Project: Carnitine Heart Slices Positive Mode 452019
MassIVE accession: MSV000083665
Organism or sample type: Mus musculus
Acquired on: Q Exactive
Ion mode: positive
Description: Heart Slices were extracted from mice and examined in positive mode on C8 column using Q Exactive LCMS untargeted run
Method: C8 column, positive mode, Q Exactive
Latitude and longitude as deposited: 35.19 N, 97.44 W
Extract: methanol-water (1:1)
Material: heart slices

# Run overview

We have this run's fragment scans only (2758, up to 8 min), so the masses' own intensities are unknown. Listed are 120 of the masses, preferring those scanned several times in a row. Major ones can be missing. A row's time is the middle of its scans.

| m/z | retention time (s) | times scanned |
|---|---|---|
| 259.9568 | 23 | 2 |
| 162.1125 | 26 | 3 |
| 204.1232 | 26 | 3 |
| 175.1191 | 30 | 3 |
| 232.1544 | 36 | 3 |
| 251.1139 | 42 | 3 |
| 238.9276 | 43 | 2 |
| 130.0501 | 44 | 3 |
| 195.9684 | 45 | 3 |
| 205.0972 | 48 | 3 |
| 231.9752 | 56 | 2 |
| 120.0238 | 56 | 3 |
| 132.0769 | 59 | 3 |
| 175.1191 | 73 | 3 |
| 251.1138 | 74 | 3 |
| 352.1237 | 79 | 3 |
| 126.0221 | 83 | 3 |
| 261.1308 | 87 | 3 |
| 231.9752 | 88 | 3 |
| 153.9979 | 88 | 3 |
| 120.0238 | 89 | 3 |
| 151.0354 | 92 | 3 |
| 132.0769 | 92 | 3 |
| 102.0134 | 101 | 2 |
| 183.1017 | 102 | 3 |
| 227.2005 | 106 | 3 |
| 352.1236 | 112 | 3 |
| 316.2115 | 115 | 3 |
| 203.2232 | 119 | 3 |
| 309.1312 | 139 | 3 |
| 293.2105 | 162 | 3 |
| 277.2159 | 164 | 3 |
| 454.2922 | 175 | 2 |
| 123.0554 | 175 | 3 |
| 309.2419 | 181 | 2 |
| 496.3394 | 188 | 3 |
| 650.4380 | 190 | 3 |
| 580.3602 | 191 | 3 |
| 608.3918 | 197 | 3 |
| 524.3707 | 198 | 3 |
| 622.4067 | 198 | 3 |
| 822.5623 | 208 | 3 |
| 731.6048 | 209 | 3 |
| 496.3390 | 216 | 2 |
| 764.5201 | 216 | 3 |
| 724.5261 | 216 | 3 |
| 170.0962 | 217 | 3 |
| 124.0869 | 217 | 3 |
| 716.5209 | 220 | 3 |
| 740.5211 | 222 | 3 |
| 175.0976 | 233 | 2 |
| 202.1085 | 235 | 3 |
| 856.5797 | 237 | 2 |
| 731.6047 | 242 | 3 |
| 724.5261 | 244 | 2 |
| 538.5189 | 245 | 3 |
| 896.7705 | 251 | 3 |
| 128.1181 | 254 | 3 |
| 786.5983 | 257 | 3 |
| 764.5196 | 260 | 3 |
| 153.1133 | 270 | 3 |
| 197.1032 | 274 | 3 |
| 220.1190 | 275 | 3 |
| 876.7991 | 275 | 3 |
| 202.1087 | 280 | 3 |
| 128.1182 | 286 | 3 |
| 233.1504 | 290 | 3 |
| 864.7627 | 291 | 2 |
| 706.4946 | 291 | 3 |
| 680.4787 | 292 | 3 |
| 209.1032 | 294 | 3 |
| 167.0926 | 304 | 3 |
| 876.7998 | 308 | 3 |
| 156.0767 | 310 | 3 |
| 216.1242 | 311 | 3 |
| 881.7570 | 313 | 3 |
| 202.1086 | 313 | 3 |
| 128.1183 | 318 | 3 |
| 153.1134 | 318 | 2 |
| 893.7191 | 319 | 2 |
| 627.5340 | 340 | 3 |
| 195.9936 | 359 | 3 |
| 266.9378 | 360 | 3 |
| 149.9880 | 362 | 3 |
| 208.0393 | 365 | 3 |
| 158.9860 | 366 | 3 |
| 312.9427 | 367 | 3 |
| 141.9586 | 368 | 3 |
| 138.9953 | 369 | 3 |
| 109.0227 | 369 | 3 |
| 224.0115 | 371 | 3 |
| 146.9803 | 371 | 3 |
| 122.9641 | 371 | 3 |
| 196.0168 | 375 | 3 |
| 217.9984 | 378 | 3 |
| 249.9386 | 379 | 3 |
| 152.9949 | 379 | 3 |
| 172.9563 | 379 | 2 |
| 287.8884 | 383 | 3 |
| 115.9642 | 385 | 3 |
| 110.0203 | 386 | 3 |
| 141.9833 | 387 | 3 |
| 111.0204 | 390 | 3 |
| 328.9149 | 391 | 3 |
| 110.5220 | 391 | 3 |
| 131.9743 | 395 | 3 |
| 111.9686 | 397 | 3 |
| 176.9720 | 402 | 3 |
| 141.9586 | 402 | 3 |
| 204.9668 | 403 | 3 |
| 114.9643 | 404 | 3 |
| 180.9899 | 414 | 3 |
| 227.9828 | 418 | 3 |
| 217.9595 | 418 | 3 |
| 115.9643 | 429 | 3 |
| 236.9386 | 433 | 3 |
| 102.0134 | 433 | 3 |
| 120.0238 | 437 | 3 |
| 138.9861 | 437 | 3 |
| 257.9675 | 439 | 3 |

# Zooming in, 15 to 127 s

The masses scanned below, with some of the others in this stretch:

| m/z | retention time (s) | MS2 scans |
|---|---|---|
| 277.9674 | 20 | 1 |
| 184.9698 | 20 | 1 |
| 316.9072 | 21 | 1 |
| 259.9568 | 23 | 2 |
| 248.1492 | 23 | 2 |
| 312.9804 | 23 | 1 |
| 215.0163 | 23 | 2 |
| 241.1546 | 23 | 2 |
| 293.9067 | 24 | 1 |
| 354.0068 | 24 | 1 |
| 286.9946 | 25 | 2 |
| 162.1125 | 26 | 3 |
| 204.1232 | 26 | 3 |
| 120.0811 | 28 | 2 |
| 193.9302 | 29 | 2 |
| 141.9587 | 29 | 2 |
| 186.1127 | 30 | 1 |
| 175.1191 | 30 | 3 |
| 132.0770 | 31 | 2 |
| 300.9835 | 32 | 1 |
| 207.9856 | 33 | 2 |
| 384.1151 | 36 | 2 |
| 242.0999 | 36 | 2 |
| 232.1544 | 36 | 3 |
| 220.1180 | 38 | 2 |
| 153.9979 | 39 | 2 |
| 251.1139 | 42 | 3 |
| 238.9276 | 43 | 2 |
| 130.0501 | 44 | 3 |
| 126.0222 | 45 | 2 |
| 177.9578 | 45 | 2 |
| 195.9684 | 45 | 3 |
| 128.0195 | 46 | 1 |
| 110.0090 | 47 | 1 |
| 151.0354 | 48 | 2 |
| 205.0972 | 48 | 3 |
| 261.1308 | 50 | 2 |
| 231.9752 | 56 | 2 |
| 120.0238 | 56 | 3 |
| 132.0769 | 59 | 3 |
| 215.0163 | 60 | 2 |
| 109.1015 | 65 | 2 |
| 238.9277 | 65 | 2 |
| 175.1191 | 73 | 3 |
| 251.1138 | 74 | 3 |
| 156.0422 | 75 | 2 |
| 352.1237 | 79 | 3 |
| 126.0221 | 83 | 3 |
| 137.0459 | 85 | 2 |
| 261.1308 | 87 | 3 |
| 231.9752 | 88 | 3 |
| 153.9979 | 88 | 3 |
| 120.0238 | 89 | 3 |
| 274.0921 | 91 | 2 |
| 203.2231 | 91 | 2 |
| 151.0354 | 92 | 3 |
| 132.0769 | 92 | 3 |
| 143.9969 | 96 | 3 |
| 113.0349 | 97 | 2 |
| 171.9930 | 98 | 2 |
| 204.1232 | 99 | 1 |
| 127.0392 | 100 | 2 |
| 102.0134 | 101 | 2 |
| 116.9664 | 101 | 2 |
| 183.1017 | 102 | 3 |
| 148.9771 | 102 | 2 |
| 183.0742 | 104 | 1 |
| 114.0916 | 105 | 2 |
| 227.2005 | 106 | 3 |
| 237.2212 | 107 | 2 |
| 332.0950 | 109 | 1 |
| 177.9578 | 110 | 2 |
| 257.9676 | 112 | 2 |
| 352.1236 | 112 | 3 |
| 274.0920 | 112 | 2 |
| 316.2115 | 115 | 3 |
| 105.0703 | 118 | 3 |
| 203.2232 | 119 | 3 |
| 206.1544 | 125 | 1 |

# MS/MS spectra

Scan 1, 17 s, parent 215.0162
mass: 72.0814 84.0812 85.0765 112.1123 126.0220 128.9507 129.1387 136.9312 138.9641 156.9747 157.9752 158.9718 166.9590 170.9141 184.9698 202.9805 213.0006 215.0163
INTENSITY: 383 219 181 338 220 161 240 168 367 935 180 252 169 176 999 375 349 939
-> Unassigned.

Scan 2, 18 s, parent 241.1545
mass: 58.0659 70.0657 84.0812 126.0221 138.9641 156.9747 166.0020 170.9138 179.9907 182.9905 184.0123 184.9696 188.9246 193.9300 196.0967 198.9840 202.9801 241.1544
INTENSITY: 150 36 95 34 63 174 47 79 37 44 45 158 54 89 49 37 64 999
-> Tentative composition C12H21N2O3+. A better scan would help confirm this.

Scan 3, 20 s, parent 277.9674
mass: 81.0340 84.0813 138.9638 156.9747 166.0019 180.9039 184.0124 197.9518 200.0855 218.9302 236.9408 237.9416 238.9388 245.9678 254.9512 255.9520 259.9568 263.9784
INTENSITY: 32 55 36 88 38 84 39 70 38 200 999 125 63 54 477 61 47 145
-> Likely inorganic or metal-containing ion.

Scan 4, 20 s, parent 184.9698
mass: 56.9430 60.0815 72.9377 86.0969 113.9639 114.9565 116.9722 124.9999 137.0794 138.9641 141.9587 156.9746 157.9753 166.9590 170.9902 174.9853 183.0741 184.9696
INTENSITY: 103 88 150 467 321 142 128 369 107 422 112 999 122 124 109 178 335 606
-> Mass differences fit H2O to 166.9590, CO to 156.9746, CH2O2 to 138.9641.

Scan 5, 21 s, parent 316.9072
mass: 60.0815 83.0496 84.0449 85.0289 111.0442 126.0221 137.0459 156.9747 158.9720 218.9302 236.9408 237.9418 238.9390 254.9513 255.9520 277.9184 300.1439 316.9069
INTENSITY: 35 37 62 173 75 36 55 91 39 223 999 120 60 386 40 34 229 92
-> Mass differences fit HPO3 to 236.9408, H3PO4 to 218.9302. By mass alone: 111.0442 C6H7O2+, 85.0289 C4H5O2+, 84.0449 C4H6NO+. Commonly read as 85.0289 (the acylcarnitine marker), though other structures fit.

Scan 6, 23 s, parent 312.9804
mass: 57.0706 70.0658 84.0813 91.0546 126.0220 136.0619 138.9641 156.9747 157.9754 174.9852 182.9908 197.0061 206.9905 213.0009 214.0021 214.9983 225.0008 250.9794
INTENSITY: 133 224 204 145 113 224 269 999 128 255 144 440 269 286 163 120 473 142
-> By mass alone: 91.0546 C7H7+, 84.0813 C5H10N+, 70.0658 C4H8N+, 57.0706 C4H9+. Commonly read as 84.0813 (lysine or pipecolate immonium), 70.0658 (proline immonium), though other structures fit.

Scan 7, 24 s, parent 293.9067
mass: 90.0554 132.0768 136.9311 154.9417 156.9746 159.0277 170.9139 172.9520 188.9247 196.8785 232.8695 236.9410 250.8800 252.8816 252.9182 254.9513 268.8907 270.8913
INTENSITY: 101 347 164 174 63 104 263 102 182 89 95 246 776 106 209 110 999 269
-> Likely inorganic or metal-containing ion.

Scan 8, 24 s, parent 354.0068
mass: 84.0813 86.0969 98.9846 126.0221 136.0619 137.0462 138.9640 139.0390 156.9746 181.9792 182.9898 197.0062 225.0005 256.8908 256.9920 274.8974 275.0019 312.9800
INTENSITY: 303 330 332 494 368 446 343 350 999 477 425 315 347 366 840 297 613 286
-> By mass alone: 137.0462 C5H5N4O+, 86.0969 C5H12N+, 84.0813 C5H10N+. Commonly read as 86.0969 (leucine or isoleucine immonium), 84.0813 (lysine or pipecolate immonium), though other structures fit.

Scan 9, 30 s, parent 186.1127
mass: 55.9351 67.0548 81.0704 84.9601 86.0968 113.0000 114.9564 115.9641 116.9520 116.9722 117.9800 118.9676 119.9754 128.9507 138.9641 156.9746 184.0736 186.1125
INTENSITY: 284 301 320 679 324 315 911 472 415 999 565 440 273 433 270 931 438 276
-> By mass alone: 86.0968 C5H12N+, 81.0704 C6H9+, 67.0548 C5H7+.

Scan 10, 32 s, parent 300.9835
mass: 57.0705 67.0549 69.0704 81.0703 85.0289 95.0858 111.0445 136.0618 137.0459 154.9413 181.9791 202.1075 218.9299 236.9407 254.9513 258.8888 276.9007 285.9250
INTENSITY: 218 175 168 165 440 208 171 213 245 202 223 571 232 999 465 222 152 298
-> By mass alone: 95.0858 C7H11+, 85.0289 C4H5O2+, 69.0704 C5H9+, 67.0549 C5H7+, 57.0705 C4H9+.

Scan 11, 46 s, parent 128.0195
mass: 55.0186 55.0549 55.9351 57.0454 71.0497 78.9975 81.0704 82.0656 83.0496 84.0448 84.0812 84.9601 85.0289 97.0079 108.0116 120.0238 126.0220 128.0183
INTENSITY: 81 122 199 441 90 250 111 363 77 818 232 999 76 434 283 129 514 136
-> By mass alone: 57.0454 C2H5N2+.

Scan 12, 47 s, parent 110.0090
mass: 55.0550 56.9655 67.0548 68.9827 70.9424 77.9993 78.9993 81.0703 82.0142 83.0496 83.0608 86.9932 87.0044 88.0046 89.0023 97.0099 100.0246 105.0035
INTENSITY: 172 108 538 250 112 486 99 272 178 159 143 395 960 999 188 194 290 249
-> Mass differences fit CO to 82.0142.

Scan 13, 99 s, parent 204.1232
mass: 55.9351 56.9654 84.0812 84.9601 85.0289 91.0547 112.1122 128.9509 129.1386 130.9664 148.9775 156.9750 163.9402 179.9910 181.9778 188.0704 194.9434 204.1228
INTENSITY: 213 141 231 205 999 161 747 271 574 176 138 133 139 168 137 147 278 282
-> Peaks explained: 112.1122 C7H14N+, 91.0547 C7H7+, 85.0289 C4H5O2+, 84.0812 C5H10N+. The ion is C9H18NO4+.

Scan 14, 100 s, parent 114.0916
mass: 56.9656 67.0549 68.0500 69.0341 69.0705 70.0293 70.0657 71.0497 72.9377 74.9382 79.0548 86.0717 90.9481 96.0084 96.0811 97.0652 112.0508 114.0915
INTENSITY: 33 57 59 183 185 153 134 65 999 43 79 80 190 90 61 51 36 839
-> Likely formula C6H11NO ([M+H]+, ion C6H12NO+).

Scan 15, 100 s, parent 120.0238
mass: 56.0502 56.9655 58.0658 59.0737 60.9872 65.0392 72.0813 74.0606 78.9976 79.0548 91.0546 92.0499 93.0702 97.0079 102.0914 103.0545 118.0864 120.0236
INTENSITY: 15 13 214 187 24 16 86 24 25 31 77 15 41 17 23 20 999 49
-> No annotation.

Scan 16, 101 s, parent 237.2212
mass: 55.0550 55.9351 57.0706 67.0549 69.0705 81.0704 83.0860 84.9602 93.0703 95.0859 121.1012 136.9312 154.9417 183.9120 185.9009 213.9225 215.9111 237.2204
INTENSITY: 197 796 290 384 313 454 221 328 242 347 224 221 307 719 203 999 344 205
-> Fragments: 95.0859 C7H11+, 93.0703 C7H9+, 81.0704 C6H9+, 69.0705 C5H9+, 67.0549 C5H7+, 57.0706 C4H9+. Tentative composition C16H29O+. Much of the strong signal is not assigned to this ion.

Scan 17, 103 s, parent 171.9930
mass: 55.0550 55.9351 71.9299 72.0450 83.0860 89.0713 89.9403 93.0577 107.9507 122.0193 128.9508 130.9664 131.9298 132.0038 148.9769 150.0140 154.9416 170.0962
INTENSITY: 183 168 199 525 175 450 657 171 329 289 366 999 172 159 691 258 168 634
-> Likely inorganic or metal-containing ion. A better scan would help confirm this.

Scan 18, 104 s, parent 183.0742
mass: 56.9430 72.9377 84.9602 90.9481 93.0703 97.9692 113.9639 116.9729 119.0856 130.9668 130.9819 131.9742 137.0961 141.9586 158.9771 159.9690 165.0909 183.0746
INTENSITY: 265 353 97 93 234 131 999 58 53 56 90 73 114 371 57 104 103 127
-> Likely inorganic or metal-containing ion.

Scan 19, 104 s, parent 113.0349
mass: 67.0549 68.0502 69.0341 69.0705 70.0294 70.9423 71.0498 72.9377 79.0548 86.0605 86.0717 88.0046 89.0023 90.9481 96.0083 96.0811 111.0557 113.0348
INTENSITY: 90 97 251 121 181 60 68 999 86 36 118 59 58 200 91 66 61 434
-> Tentative composition C4H5N2O2+. A better scan would help confirm this. Much of the strong signal is not assigned to this ion.

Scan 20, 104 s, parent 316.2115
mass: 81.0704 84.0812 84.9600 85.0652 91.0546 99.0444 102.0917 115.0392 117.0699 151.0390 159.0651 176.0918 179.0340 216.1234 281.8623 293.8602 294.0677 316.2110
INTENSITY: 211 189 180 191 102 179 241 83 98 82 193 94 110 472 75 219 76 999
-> Peaks explained: 216.1234 C10H18NO4+, 159.0651 C7H11O4+, 102.0917 C5H12NO+, 81.0704 C6H9+. Tentatively COC(=O)CCC(=O)OCCN1C(C)(C)CC(O)CC1(C)C (C16H29NO5, [M+H]+).
Chance of each structure for C16H29NO5 [M+H]+:
- COC(=O)CCC(=O)OCCN1C(C)(C)CC(O)CC1(C)C: 52%
- C=C(CC(=O)OC)OOCCN1C(C)(C)CC(O)CC1(C)C: 13%
- not listed: 35%

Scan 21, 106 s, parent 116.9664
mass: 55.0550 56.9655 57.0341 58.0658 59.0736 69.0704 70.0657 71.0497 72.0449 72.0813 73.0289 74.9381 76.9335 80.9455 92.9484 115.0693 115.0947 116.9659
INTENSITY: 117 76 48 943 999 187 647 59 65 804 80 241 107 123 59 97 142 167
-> Mass differences fit 2 H2O to 80.9455.

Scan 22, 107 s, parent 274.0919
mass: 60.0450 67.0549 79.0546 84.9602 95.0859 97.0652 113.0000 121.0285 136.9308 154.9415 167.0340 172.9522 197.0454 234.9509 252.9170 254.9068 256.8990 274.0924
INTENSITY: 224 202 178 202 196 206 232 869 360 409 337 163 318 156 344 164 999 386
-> Fragments: 197.0454 C9H9O5+, 167.0340 C8H7O4+, 121.0285 C7H5O2+. The ion is C11H16NO7+.

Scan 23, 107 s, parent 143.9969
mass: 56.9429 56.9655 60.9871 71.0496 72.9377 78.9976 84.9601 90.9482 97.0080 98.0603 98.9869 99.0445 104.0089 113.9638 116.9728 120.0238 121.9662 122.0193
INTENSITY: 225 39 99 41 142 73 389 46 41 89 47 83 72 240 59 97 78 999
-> Likely inorganic or metal-containing ion. A better scan would help confirm this.

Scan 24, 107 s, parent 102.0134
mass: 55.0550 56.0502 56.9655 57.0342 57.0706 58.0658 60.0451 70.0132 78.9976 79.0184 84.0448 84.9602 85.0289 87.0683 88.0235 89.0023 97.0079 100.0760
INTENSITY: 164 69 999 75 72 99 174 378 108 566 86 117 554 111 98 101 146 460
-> By mass alone: 57.0342 C3H5O+.

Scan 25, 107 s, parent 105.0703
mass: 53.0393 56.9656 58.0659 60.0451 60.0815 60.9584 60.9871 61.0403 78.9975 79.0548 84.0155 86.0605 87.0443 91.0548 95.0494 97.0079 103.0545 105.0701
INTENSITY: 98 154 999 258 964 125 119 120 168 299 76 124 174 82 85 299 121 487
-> Tentative composition C8H9+. May be an in-source fragment.

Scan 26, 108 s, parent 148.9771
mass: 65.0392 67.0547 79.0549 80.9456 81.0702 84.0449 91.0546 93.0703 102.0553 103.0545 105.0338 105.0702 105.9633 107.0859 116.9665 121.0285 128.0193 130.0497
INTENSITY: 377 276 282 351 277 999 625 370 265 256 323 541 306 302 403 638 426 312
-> No annotation.

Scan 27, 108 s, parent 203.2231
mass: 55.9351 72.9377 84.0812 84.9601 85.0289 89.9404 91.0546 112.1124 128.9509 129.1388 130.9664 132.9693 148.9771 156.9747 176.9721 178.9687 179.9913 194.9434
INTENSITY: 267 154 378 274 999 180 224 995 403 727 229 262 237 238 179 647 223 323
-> Fragment formulas: 129.1388 C7H17N2+, 84.0812 C5H10N+. The ion is C10H27N4+. Much of the strong signal is not assigned to this ion.

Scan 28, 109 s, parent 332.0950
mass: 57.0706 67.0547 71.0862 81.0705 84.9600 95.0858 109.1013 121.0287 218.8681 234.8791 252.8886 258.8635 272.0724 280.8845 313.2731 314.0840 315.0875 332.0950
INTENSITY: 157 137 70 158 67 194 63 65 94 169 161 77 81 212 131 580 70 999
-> Assigned ions: 121.0287 C7H5O2+, 95.0858 C7H11+, 81.0705 C6H9+, 71.0862 C5H11+, 67.0547 C5H7+, 57.0706 C4H9+. Tentative composition C11H19NNaO9+.

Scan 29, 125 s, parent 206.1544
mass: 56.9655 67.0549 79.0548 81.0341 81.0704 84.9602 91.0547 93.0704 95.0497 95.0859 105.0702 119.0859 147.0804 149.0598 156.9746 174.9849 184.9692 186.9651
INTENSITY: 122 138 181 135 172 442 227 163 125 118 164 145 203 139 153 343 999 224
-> Tentative composition C13H20NO+. The call may need more than this one scan. Much of the strong signal is not assigned to this ion.

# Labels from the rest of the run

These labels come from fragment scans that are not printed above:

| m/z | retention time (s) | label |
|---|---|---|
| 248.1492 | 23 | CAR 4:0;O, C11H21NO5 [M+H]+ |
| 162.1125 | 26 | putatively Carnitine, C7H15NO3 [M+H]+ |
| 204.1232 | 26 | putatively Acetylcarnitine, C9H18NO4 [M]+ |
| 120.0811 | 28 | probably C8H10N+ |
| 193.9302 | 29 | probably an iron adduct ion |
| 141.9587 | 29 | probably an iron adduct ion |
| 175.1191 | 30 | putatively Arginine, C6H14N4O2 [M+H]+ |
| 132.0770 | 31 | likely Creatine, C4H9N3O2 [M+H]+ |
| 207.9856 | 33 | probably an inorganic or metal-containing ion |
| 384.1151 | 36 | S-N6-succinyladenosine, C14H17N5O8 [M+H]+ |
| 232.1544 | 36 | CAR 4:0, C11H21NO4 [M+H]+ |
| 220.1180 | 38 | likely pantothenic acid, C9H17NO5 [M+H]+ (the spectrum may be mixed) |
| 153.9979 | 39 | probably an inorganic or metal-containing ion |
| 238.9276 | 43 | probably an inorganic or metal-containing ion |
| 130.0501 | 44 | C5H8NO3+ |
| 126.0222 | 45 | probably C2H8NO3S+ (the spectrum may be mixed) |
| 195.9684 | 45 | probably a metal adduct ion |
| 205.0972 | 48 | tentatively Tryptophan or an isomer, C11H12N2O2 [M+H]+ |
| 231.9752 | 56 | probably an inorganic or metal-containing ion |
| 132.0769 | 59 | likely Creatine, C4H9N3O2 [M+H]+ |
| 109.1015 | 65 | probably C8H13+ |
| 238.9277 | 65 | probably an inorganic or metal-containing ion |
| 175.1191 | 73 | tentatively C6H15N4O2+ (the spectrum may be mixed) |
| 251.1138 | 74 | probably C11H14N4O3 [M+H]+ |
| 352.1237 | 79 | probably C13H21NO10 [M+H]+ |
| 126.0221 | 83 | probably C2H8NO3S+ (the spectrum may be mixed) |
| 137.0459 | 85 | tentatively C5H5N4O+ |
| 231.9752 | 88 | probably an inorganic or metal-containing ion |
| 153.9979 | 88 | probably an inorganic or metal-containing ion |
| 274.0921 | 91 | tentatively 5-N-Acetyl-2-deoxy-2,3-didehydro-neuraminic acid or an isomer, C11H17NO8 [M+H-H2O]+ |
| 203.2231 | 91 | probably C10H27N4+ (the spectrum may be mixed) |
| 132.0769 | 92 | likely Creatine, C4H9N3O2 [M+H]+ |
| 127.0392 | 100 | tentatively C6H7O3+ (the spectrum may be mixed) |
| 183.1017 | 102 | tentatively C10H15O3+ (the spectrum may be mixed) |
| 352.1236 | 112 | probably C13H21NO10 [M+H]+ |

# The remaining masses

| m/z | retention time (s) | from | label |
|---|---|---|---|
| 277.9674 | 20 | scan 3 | probably an inorganic or metal-containing ion |
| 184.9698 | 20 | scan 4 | unknown |
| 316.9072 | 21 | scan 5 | unknown |
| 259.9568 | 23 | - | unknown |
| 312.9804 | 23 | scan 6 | unknown |
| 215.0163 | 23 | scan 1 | unknown |
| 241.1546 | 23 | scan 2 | tentatively C12H21N2O3+ |
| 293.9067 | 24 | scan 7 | probably an inorganic or metal-containing ion |
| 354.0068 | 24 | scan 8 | unknown |
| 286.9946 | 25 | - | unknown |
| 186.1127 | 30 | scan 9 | unknown |
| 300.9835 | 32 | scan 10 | unknown |
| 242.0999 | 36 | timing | probably [M+Na]+ of the molecule that gives 220.1180 (likely pantothenic acid) |
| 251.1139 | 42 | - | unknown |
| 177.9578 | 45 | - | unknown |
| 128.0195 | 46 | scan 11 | unknown |
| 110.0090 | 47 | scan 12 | unknown |
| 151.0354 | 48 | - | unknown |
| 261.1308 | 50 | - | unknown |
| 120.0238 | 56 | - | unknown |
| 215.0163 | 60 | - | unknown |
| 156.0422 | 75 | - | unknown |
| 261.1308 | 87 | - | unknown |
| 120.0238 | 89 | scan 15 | unknown |
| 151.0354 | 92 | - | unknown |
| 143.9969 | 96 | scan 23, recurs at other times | probably an inorganic or metal-containing ion (perhaps background, or a peak's tail) |
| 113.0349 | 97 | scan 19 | tentatively C4H5N2O2+ (the spectrum may be mixed) |
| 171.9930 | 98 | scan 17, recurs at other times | probably an inorganic or metal-containing ion (perhaps background, or a peak's tail) |
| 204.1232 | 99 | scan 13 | probably C9H18NO4+ |
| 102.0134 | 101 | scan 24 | unknown |
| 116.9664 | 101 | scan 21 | unknown |
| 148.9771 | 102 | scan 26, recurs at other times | unknown (perhaps background, or a peak's tail) |
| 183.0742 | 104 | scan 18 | probably an inorganic or metal-containing ion |
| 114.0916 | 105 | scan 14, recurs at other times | probably C6H11NO [M+H]+ (perhaps background, or a peak's tail) |
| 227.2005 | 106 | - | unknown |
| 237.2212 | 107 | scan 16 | tentatively C16H29O+ (the spectrum may be mixed) |
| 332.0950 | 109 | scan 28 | tentatively C11H19NNaO9+ |
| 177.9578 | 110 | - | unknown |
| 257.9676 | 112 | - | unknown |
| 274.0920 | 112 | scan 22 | probably C11H16NO7+ |
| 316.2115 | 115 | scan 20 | tentatively COC(=O)CCC(=O)OCCN1C(C)(C)CC(O)CC1(C)C, C16H29NO5 [M+H]+, usually a lab contaminant |
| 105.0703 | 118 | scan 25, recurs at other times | tentatively C8H9+ (perhaps background, or a peak's tail) |
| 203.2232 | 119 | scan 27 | probably C10H27N4+ (the spectrum may be mixed) |
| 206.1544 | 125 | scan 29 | tentatively C13H20NO+ (the spectrum may be mixed) |

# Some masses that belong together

- At 38 s, 2 masses probably come from one molecule, likely pantothenic acid (C9H17NO5): 220.1180 [M+H]+ and 242.0999 [M+Na]+.